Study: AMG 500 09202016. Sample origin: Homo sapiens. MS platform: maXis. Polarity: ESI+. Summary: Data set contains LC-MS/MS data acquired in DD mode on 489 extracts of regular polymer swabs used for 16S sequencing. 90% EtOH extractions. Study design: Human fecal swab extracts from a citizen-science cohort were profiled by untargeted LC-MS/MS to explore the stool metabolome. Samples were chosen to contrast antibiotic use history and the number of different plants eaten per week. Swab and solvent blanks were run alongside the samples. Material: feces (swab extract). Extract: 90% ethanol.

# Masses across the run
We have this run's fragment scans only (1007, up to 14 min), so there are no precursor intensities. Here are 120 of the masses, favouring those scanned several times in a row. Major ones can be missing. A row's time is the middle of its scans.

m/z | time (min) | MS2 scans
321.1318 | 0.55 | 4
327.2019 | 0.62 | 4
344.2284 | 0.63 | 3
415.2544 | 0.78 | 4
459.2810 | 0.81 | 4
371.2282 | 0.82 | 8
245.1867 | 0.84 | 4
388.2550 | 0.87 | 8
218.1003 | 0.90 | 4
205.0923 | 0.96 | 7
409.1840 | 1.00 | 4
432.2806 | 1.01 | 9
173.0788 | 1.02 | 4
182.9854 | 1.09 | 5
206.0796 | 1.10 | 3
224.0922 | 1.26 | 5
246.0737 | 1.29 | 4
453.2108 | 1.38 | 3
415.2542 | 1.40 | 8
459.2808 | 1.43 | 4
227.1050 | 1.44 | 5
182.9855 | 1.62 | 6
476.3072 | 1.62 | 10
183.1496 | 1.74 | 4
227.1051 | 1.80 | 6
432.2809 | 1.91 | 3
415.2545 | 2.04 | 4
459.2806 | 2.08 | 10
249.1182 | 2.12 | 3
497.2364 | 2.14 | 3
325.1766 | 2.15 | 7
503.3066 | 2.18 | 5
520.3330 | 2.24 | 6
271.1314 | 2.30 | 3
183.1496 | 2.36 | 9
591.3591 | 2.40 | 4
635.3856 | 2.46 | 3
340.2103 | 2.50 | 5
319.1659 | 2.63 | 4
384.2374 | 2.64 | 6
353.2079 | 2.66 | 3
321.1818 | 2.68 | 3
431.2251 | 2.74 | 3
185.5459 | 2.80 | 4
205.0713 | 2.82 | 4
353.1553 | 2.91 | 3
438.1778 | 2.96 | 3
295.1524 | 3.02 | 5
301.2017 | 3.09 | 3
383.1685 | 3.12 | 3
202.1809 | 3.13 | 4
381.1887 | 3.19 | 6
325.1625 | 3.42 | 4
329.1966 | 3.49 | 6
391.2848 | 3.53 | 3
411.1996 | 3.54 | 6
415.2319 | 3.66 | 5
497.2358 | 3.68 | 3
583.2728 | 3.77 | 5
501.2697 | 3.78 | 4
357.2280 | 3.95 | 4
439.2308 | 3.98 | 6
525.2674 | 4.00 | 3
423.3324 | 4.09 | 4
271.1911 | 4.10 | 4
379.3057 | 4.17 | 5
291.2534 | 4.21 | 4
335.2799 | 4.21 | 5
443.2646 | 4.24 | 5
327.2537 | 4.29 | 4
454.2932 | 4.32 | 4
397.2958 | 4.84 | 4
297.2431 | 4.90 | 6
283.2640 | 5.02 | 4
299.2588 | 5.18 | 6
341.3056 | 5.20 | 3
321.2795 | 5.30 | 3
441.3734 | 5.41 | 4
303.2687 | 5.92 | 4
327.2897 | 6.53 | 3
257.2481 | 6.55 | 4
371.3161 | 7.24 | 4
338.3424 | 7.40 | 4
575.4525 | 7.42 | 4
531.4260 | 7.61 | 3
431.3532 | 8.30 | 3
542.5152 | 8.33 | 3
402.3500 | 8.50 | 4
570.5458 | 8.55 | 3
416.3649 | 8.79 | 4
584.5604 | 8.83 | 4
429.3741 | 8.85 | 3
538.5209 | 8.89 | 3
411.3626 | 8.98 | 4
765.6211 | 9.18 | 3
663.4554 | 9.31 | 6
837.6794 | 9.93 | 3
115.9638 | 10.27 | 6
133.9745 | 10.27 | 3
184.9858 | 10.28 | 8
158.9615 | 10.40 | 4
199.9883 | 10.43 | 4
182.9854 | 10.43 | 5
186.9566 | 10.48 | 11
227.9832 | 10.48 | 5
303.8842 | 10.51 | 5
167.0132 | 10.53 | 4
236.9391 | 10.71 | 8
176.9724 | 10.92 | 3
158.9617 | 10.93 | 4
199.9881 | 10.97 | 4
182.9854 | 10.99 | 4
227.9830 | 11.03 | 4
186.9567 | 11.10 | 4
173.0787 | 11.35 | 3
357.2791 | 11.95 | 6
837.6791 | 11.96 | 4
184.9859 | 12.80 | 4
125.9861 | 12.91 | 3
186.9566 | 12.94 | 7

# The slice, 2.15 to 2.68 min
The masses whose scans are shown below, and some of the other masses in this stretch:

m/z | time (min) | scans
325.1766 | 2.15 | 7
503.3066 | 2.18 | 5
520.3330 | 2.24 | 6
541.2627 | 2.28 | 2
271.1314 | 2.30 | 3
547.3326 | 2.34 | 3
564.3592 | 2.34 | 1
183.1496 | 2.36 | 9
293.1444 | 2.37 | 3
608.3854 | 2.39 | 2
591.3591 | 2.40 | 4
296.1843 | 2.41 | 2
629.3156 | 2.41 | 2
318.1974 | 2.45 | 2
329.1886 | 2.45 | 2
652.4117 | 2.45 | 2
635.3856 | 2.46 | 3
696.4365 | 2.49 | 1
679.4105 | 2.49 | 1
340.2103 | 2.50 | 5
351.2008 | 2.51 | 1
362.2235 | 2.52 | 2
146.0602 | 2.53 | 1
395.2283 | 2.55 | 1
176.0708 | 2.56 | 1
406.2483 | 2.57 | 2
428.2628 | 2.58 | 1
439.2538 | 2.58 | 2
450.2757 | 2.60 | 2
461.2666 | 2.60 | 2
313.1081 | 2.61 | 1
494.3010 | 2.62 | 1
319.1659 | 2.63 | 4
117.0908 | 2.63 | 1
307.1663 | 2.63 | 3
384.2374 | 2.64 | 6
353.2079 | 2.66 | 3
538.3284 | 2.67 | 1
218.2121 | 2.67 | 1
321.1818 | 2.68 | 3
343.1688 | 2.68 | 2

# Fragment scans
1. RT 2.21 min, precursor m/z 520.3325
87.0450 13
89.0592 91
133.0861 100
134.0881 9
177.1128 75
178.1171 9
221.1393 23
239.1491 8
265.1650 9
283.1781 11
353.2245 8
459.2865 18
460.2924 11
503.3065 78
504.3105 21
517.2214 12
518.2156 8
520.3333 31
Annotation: [M+NH4]+ of C22H46O12. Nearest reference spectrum undecaethylene glycol, OCCOCCOCCOCCOCCOCCOCCOCCOCCOCCOCCO; the fit is partial, so an isomer is as likely. Class: Organic oxygen compounds / Organooxygen compounds.
Fragment ions:
89.0592 = C4H9O2+
133.0861 = C6H13O3+
177.1128 = C8H17O4+
221.1393 = C10H21O5+
503.3065 = C22H47O12+ (loss of NH3)
520.3333 = C22H50NO12+ precursor

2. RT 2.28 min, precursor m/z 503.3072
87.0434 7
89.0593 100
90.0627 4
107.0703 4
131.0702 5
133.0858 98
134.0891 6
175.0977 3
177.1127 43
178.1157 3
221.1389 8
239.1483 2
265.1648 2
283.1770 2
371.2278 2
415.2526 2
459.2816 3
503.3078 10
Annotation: Elutes with scan 1, and together they fit one molecule, C22H46O12, as [M+NH4]+ there and [M+H]+ here. undecaethylene glycol, C22H46O12, [M+H]+, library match (level 2). SMILES OCCOCCOCCOCCOCCOCCOCCOCCOCCOCCOCCO.
Fragment ions:
87.0434 = C4H7O2+
89.0593 = C4H9O2+ (*CCOCCO)
107.0703 = C4H11O3+ (*OCCOCCO)
131.0702 = C6H11O3+
133.0858 = C6H13O3+ (*CCOCCOCCO)
177.1127 = C8H17O4+ (*CCOCCOCCOCCO)
221.1389 = C10H21O5+ (*CCOCCOCCOCCOCCO)
239.1483 = C10H23O6+ (*OCCOCCOCCOCCOCCO)
265.1648 = C12H25O6+ (*CCOCCOCCOCCOCCOCCO)
459.2816 = C20H43O11+ (loss of C2H4O)
503.3078 = C22H47O12+ precursor

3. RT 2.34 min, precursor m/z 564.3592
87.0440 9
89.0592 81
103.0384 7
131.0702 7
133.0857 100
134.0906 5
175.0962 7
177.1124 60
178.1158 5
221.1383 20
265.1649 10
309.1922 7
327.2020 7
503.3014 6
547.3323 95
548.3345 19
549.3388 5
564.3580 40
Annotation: C24H50O13, [M+NH4]+: dodecaethylene glycol or an isomer (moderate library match). OCCOCCOCCOCCOCCOCCOCCOCCOCCOCCOCCOCCO.
Fragment ions:
87.0440 = C4H7O2+
89.0592 = C4H9O2+
131.0702 = C6H11O3+
133.0857 = C6H13O3+
175.0962 = C8H15O4+
177.1124 = C8H17O4+
221.1383 = C10H21O5+
265.1649 = C12H25O6+
547.3323 = C24H51O13+ (loss of NH3)
564.3580 = C24H54NO13+ precursor

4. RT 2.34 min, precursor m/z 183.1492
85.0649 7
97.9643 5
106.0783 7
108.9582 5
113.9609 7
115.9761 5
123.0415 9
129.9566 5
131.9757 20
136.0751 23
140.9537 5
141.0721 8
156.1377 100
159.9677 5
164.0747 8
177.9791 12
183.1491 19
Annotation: Tentative composition C10H19N2O+.
Fragment ions:
85.0649 = C5H9O+ (loss of C5H10N2)
156.1377 = C9H18NO+ (loss of HCN)
183.1491 = C10H19N2O+ precursor

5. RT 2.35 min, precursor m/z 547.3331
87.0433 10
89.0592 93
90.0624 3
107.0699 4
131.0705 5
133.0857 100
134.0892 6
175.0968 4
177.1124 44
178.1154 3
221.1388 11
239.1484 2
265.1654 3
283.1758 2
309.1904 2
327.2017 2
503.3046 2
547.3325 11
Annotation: Elutes with scan 3, and the two masses fit one molecule, C24H50O13, as [M+NH4]+ there and [M+H]+ here. [M+H]+ of C24H50O13, probably dodecaethylene glycol, OCCOCCOCCOCCOCCOCCOCCOCCOCCOCCOCCOCCO. Likely class: Organooxygen compounds.
Ranked candidates for C24H50O13 [M+H]+:
dodecaethylene glycol, OCCOCCOCCOCCOCCOCCOCCOCCOCCOCCOCCOCCO 0.71
something else 0.29
Fragment ions:
87.0433 = C4H7O2+
89.0592 = C4H9O2+ (*CCOCCO)
131.0705 = C6H11O3+
133.0857 = C6H13O3+ (*CCOCCOCCO)
175.0968 = C8H15O4+
177.1124 = C8H17O4+ (*CCOCCOCCOCCO)
221.1388 = C10H21O5+ (*CCOCCOCCOCCOCCO)
547.3325 = C24H51O13+ precursor

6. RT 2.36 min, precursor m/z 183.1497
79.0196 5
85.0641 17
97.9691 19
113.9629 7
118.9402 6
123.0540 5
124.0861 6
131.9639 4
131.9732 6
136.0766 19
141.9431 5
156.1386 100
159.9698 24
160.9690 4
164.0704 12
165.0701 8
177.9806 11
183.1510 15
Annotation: C10H19N2O+; most likely C10H18N2O as [M+H]+. No structure assigned. This scan alone may not settle the call.
Fragment ions:
85.0641 = C5H9O+ (loss of C5H10N2)
156.1386 = C9H18NO+ (loss of HCN)
183.1510 = C10H19N2O+ precursor

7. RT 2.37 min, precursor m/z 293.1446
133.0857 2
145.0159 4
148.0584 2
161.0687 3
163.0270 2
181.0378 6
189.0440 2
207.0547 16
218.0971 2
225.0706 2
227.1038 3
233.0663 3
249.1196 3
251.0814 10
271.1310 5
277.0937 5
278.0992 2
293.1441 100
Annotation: Reads as calcium adduct ion (CaC10H27N3O2S+).

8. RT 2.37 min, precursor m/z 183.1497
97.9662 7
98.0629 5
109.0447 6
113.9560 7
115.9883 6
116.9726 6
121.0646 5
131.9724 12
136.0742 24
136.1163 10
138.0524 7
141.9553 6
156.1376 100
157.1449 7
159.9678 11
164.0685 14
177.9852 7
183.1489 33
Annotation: C10H19N2O+; most likely C10H18N2O as [M+H]+. No structure assigned. This scan alone may not settle the call.
Fragment ions:
156.1376 = C9H18NO+ (loss of HCN)
183.1489 = C10H19N2O+ precursor

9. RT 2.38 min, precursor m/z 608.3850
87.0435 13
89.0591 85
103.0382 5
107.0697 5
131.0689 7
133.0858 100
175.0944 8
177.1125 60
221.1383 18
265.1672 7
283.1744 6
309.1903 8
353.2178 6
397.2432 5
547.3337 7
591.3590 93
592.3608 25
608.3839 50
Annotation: Tentative: HO-PEG13-OH (C26H54O14, [M+NH4]+), O(CCOCCOCCOCCOCCOCCO)CCOCCOCCOCCOCCOCCOCCO, or a close isomer.
Fragment ions:
87.0435 = C4H7O2+
89.0591 = C4H9O2+
133.0858 = C6H13O3+
177.1125 = C8H17O4+
221.1383 = C10H21O5+
309.1903 = C14H29O7+
608.3839 = C26H58NO14+ precursor

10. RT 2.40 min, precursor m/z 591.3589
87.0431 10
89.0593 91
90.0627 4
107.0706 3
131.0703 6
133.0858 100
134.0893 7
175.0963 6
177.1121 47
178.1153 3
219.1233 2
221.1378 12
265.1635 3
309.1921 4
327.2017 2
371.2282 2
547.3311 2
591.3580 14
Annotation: Elutes with scan 9, and together they fit one molecule, C26H54O14, as [M+NH4]+ there and [M+H]+ here. Level 2: HO-PEG13-OH | C26H54O14 | [M+H]+ | O(CCO)CCOCCOCCOCCOCCOCCOCCOCCOCCOCCOCCOCCO.
Fragment ions:
87.0431 = C4H7O2+
89.0593 = C4H9O2+ (*CCOCCO)
131.0703 = C6H11O3+
133.0858 = C6H13O3+ (*CCOCCOCCO)
175.0963 = C8H15O4+
177.1121 = C8H17O4+ (*CCOCCOCCOCCO)
221.1378 = C10H21O5+ (*CCOCCOCCOCCOCCO)
265.1635 = C12H25O6+ (*CCOCCOCCOCCOCCOCCO)
591.3580 = C26H55O14+ precursor

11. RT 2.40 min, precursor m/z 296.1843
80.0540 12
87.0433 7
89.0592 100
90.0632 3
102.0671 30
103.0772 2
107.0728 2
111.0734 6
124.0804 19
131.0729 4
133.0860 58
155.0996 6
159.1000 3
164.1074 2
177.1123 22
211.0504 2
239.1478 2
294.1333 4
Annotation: By mass alone: 133.0860 C6H13O3+, 89.0592 C4H9O2+, 87.0433 C4H7O2+. Possible markers: 133.0860 (polyethylene glycol unit), 89.0592 (polyethylene glycol unit). Formula candidates: C16H26NO4+ 0.38.

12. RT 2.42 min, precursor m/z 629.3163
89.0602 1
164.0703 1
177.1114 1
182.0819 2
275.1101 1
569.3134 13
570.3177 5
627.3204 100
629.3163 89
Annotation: Appears at about the same time as scan 10, and the two masses fit one molecule, C26H54O14, as [M+H]+ there and [M+K]+ here. That would make the ion C26H54KO14+.

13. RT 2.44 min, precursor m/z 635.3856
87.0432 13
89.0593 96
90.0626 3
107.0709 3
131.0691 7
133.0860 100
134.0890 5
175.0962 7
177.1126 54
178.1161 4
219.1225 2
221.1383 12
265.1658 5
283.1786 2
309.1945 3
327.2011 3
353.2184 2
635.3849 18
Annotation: [M+H]+ of C28H58O15, probably HO-PEG14-OH, OCCOCCOCCOCCOCCOCCOCCOCCOCCOCCOCCOCCOCCOCCO. Likely class: Organooxygen compounds.
Ranked candidates for C28H58O15 [M+H]+:
HO-PEG14-OH, OCCOCCOCCOCCOCCOCCOCCOCCOCCOCCOCCOCCOCCOCCO 0.81
something else 0.19
Fragment ions:
87.0432 = C4H7O2+
89.0593 = C4H9O2+ (*CCOCCO)
131.0691 = C6H11O3+
133.0860 = C6H13O3+ (*CCOCCOCCO)
175.0962 = C8H15O4+
177.1126 = C8H17O4+ (*CCOCCOCCOCCO)
221.1383 = C10H21O5+ (*CCOCCOCCOCCOCCO)
265.1658 = C12H25O6+ (*CCOCCOCCOCCOCCOCCO)
635.3849 = C28H59O15+ precursor

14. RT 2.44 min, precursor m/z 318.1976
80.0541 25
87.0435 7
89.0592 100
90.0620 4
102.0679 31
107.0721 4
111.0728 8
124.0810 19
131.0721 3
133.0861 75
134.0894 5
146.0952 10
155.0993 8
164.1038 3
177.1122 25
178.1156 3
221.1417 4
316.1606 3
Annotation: By mass alone: 89.0592 C4H9O2+, 87.0435 C4H7O2+. Possible markers: 89.0592 (polyethylene glycol unit).

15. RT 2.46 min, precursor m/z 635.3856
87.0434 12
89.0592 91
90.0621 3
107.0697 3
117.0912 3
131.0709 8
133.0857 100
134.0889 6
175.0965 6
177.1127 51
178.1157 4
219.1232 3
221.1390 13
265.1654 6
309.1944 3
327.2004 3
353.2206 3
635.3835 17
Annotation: [M+H]+ of C28H58O15, probably HO-PEG14-OH, OCCOCCOCCOCCOCCOCCOCCOCCOCCOCCOCCOCCOCCOCCO. Likely class: Organooxygen compounds.
Ranked candidates for C28H58O15 [M+H]+:
HO-PEG14-OH, OCCOCCOCCOCCOCCOCCOCCOCCOCCOCCOCCOCCOCCOCCO 0.81
something else 0.19
Fragment ions:
87.0434 = C4H7O2+
89.0592 = C4H9O2+ (*CCOCCO)
131.0709 = C6H11O3+
133.0857 = C6H13O3+ (*CCOCCOCCO)
175.0965 = C8H15O4+
177.1127 = C8H17O4+ (*CCOCCOCCOCCO)
221.1390 = C10H21O5+ (*CCOCCOCCOCCOCCO)
265.1654 = C12H25O6+ (*CCOCCOCCOCCOCCOCCO)
635.3835 = C28H59O15+ precursor

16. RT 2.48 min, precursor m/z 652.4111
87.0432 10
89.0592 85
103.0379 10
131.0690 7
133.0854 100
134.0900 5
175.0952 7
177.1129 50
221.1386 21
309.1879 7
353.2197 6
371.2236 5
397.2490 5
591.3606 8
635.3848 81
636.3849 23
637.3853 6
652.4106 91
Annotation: Appears at about the same time as scan 13, and together they fit one molecule, C28H58O15, as [M+H]+ there and [M+NH4]+ here. Level 3: C28H58O15 | [M+NH4]+ | HO-PEG14-OH or isomer | OCCOCCOCCOCCOCCOCCOCCOCCOCCOCCOCCOCCOCCOCCO.
Fragment ions:
87.0432 = C4H7O2+
89.0592 = C4H9O2+
131.0690 = C6H11O3+
133.0854 = C6H13O3+
175.0952 = C8H15O4+
177.1129 = C8H17O4+
221.1386 = C10H21O5+
635.3848 = C28H59O15+ (loss of NH3)
652.4106 = C28H62NO15+ precursor

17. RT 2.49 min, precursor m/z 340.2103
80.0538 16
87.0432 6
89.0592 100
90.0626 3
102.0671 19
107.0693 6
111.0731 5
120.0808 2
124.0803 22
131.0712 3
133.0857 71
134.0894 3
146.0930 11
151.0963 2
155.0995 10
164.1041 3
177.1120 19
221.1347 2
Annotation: Tentative composition C18H30NO5+. This scan alone may not settle the call.
Fragment ions:
87.0432 = C4H7O2+
107.0693 = C4H11O3+

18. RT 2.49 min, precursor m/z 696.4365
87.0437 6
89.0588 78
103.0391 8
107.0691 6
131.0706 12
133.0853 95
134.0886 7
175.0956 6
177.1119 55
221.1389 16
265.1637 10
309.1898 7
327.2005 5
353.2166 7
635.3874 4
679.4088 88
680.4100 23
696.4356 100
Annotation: [M+NH4]+ of C30H62O16, probably HO-PEG15-OH, OCCOCCOCCOCCOCCOCCOCCOCCOCCOCCOCCOCCOCCOCCOCCO. Likely class: Organooxygen compounds.
Ranked candidates for C30H62O16 [M+NH4]+:
HO-PEG15-OH, OCCOCCOCCOCCOCCOCCOCCOCCOCCOCCOCCOCCOCCOCCOCCO 0.75
something else 0.25
Fragment ions:
87.0437 = C4H7O2+
89.0588 = C4H9O2+ (*CCOCCO)
103.0391 = C4H7O3+
107.0691 = C4H11O3+ (*OCCOCCO)
131.0706 = C6H11O3+
133.0853 = C6H13O3+ (*CCOCCOCCO)
175.0956 = C8H15O4+
177.1119 = C8H17O4+ (*CCOCCOCCOCCO)
221.1389 = C10H21O5+ (*CCOCCOCCOCCOCCO)
265.1637 = C12H25O6+ (*CCOCCOCCOCCOCCOCCO)
309.1898 = C14H29O7+ (*CCOCCOCCOCCOCCOCCOCCO)
327.2005 = C14H31O8+ (*OCCOCCOCCOCCOCCOCCOCCO)
353.2166 = C16H33O8+ (*CCOCCOCCOCCOCCOCCOCCOCCO)
679.4088 = C30H63O16+ (loss of NH3)
696.4356 = C30H66NO16+ precursor

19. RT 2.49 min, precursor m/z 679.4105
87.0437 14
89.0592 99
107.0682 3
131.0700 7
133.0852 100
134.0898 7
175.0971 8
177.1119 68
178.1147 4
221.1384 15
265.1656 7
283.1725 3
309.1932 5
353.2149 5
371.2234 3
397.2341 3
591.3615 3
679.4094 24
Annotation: Appears at about the same time as scan 18, and the two masses fit one molecule, C30H62O16, as [M+NH4]+ there and [M+H]+ here. So this ion is probably C30H63O16+.
Fragment ions:
87.0437 = C4H7O2+
89.0592 = C4H9O2+
131.0700 = C6H11O3+
133.0852 = C6H13O3+
175.0971 = C8H15O4+
177.1119 = C8H17O4+
221.1384 = C10H21O5+
265.1656 = C12H25O6+
353.2149 = C16H33O8+
679.4094 = C30H63O16+ precursor

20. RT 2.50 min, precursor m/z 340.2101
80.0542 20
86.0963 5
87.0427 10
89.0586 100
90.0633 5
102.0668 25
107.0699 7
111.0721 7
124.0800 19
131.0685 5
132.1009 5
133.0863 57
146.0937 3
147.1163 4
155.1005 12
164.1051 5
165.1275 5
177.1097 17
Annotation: Tentative composition C18H30NO5+. This scan alone may not settle the call.
Fragment ions:
86.0963 = C5H12N+
107.0699 = C4H11O3+
132.1009 = C6H14NO2+
147.1163 = C11H15+
165.1275 = C11H17O+

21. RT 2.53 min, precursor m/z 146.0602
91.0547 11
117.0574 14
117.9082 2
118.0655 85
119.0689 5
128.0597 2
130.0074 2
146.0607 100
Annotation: The ion is C9H8NO+.
Fragment ions:
91.0547 = C7H7+ (loss of C2HNO)
117.0574 = C8H7N+•
118.0655 = C8H8N+ (loss of CO)
146.0607 = C9H8NO+ precursor

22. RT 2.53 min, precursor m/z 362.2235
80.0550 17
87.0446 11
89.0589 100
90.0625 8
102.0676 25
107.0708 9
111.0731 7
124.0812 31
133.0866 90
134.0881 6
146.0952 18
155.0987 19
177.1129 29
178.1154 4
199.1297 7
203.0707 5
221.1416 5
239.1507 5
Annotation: By mass alone: 133.0866 C6H13O3+, 107.0708 C4H11O3+, 89.0589 C4H9O2+, 87.0446 C4H7O2+. Possible markers: 133.0866 (polyethylene glycol unit), 89.0589 (polyethylene glycol unit).

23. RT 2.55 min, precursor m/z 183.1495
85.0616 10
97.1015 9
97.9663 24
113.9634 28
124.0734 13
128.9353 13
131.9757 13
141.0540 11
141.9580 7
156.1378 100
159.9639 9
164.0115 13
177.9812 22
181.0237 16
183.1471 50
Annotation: Mass differences fit HCN to 156.1378. By mass alone: 97.1015 C7H13+.

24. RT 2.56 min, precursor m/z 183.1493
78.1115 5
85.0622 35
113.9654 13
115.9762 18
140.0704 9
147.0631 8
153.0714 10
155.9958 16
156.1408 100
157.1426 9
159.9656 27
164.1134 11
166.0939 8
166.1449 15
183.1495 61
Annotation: The ion is C10H19N2O+. This scan alone may not settle the call. Much of the strong signal is not assigned to this ion.

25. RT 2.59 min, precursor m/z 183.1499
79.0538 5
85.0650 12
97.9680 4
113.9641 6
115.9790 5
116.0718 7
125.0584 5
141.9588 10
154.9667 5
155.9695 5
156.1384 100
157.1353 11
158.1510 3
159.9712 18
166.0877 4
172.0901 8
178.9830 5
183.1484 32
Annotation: C10H19N2O+; most likely C10H18N2O as [M+H]+. No structure assigned. This scan alone may not settle the call.
Fragment ions:
79.0538 = C6H7+
85.0650 = C5H9O+ (loss of C5H10N2)
156.1384 = C9H18NO+ (loss of HCN)
183.1484 = C10H19N2O+ precursor

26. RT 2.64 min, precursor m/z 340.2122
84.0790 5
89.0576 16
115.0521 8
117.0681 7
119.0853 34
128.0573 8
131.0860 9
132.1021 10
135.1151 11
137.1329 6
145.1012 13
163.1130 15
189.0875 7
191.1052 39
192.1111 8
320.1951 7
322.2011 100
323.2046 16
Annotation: Tentative composition C18H30NO5+.
Ranked candidates for C18H29NO5 [M+H]+:
CCC=CCC1(O)C(=O)CCC1CC(=O)NC(C(=O)O)C(C)CC 0.31
something else 0.69
Fragment ions:
119.0853 = C9H11+
131.0860 = C10H11+
132.1021 = C6H14NO2+
137.1329 = C10H17+
145.1012 = C11H13+
191.1052 = C12H15O2+
322.2011 = C18H28NO4+ (loss of H2O)

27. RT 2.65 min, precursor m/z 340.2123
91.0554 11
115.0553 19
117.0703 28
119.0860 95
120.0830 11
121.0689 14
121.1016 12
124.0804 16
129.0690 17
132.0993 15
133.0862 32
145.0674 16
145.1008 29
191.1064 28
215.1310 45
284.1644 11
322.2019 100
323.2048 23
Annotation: C18H30NO5+; most likely C18H29NO5 as [M+H]+. No structure assigned.
Ranked candidates for C18H29NO5 [M+H]+:
CCC=CCC1(O)C(=O)CCC1CC(=O)NC(C(=O)O)C(C)CC 0.31
something else 0.69
Fragment ions:
117.0703 = C9H9+
119.0860 = C9H11+
121.1016 = C9H13+
129.0690 = C10H9+
145.1008 = C11H13+
191.1064 = C12H15O2+
322.2019 = C18H28NO4+ (loss of H2O)

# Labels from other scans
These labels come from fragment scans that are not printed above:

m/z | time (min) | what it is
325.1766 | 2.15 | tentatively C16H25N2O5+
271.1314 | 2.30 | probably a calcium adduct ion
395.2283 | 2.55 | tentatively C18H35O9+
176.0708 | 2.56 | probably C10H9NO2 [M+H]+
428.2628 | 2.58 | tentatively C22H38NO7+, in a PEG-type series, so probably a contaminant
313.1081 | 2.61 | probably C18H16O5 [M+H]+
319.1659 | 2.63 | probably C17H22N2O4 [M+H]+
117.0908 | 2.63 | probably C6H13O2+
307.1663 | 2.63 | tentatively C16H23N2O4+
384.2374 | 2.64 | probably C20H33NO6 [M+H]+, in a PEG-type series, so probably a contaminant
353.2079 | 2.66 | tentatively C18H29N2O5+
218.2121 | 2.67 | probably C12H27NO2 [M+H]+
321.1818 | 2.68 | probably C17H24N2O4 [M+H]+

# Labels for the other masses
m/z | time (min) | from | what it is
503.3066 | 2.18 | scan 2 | putatively undecaethylene glycol, C22H46O12 [M+H]+, usually a lab contaminant
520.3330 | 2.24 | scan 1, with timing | probably [M+NH4]+ of the molecule that gives 503.3066 (putatively undecaethylene glycol), usually a lab contaminant
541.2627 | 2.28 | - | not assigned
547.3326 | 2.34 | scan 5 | likely dodecaethylene glycol, C24H50O13 [M+H]+, usually a lab contaminant
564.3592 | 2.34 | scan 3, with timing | probably [M+NH4]+ of the molecule that gives 547.3326 (likely dodecaethylene glycol), usually a lab contaminant
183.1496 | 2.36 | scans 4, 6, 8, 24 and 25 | probably C10H18N2O [M+H]+
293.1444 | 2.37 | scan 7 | probably a calcium adduct ion
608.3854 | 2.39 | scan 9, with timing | probably [M+NH4]+ of the molecule that gives 591.3591 (putatively HO-PEG13-OH), usually a lab contaminant
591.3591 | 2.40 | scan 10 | putatively HO-PEG13-OH, C26H54O14 [M+H]+, usually a lab contaminant
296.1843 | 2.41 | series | probably a PEG-type polymer or detergent, one of a series with steps of C2H4O
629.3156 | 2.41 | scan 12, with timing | probably [M+K]+ of the molecule that gives 591.3591 (putatively HO-PEG13-OH), usually a lab contaminant
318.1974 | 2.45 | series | probably a PEG-type polymer or detergent, one of a series with steps of C2H4O
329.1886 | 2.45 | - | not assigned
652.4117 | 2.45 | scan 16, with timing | probably [M+NH4]+ of the molecule that gives 635.3856 (likely HO-PEG14-OH), usually a lab contaminant
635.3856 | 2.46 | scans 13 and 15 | likely HO-PEG14-OH, C28H58O15 [M+H]+, usually a lab contaminant
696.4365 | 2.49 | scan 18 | likely HO-PEG15-OH, C30H62O16 [M+NH4]+, usually a lab contaminant
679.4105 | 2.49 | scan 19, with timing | probably [M+H]+ of the molecule that gives 696.4365 (likely HO-PEG15-OH), usually a lab contaminant
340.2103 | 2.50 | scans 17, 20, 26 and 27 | probably C18H29NO5 [M+H]+, in a PEG-type series, so probably a contaminant
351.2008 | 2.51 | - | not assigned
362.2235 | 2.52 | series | probably a PEG-type polymer or detergent, one of a series with steps of C2H4O
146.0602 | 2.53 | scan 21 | C9H8NO+
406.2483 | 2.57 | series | probably a PEG-type polymer or detergent, one of a series with steps of C2H4O
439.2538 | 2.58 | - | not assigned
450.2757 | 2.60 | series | probably a PEG-type polymer or detergent, one of a series with steps of C2H4O
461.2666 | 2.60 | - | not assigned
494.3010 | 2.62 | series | probably a PEG-type polymer or detergent, one of a series with steps of C2H4O
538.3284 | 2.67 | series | probably a PEG-type polymer or detergent, one of a series with steps of C2H4O
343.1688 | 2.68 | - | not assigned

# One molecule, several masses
- At 2.18 min, 2 masses probably come from one molecule, putatively undecaethylene glycol (C22H46O12), usually a lab contaminant: 503.3066 [M+H]+ and 520.3330 [M+NH4]+.
- At 2.34 min, 2 masses probably come from one molecule, likely dodecaethylene glycol (C24H50O13), usually a lab contaminant: 547.3326 [M+H]+ and 564.3592 [M+NH4]+.
- At 2.40 min, 3 masses probably come from one molecule, putatively HO-PEG13-OH (C26H54O14), usually a lab contaminant: 591.3591 [M+H]+, 608.3854 [M+NH4]+ and 629.3156 [M+K]+.
- At 2.46 min, 2 masses probably come from one molecule, likely HO-PEG14-OH (C28H58O15), usually a lab contaminant: 635.3856 [M+H]+ and 652.4117 [M+NH4]+.
- At 2.49 min, 2 masses probably come from one molecule, likely HO-PEG15-OH (C30H62O16), usually a lab contaminant: 696.4365 [M+NH4]+ and 679.4105 [M+H]+.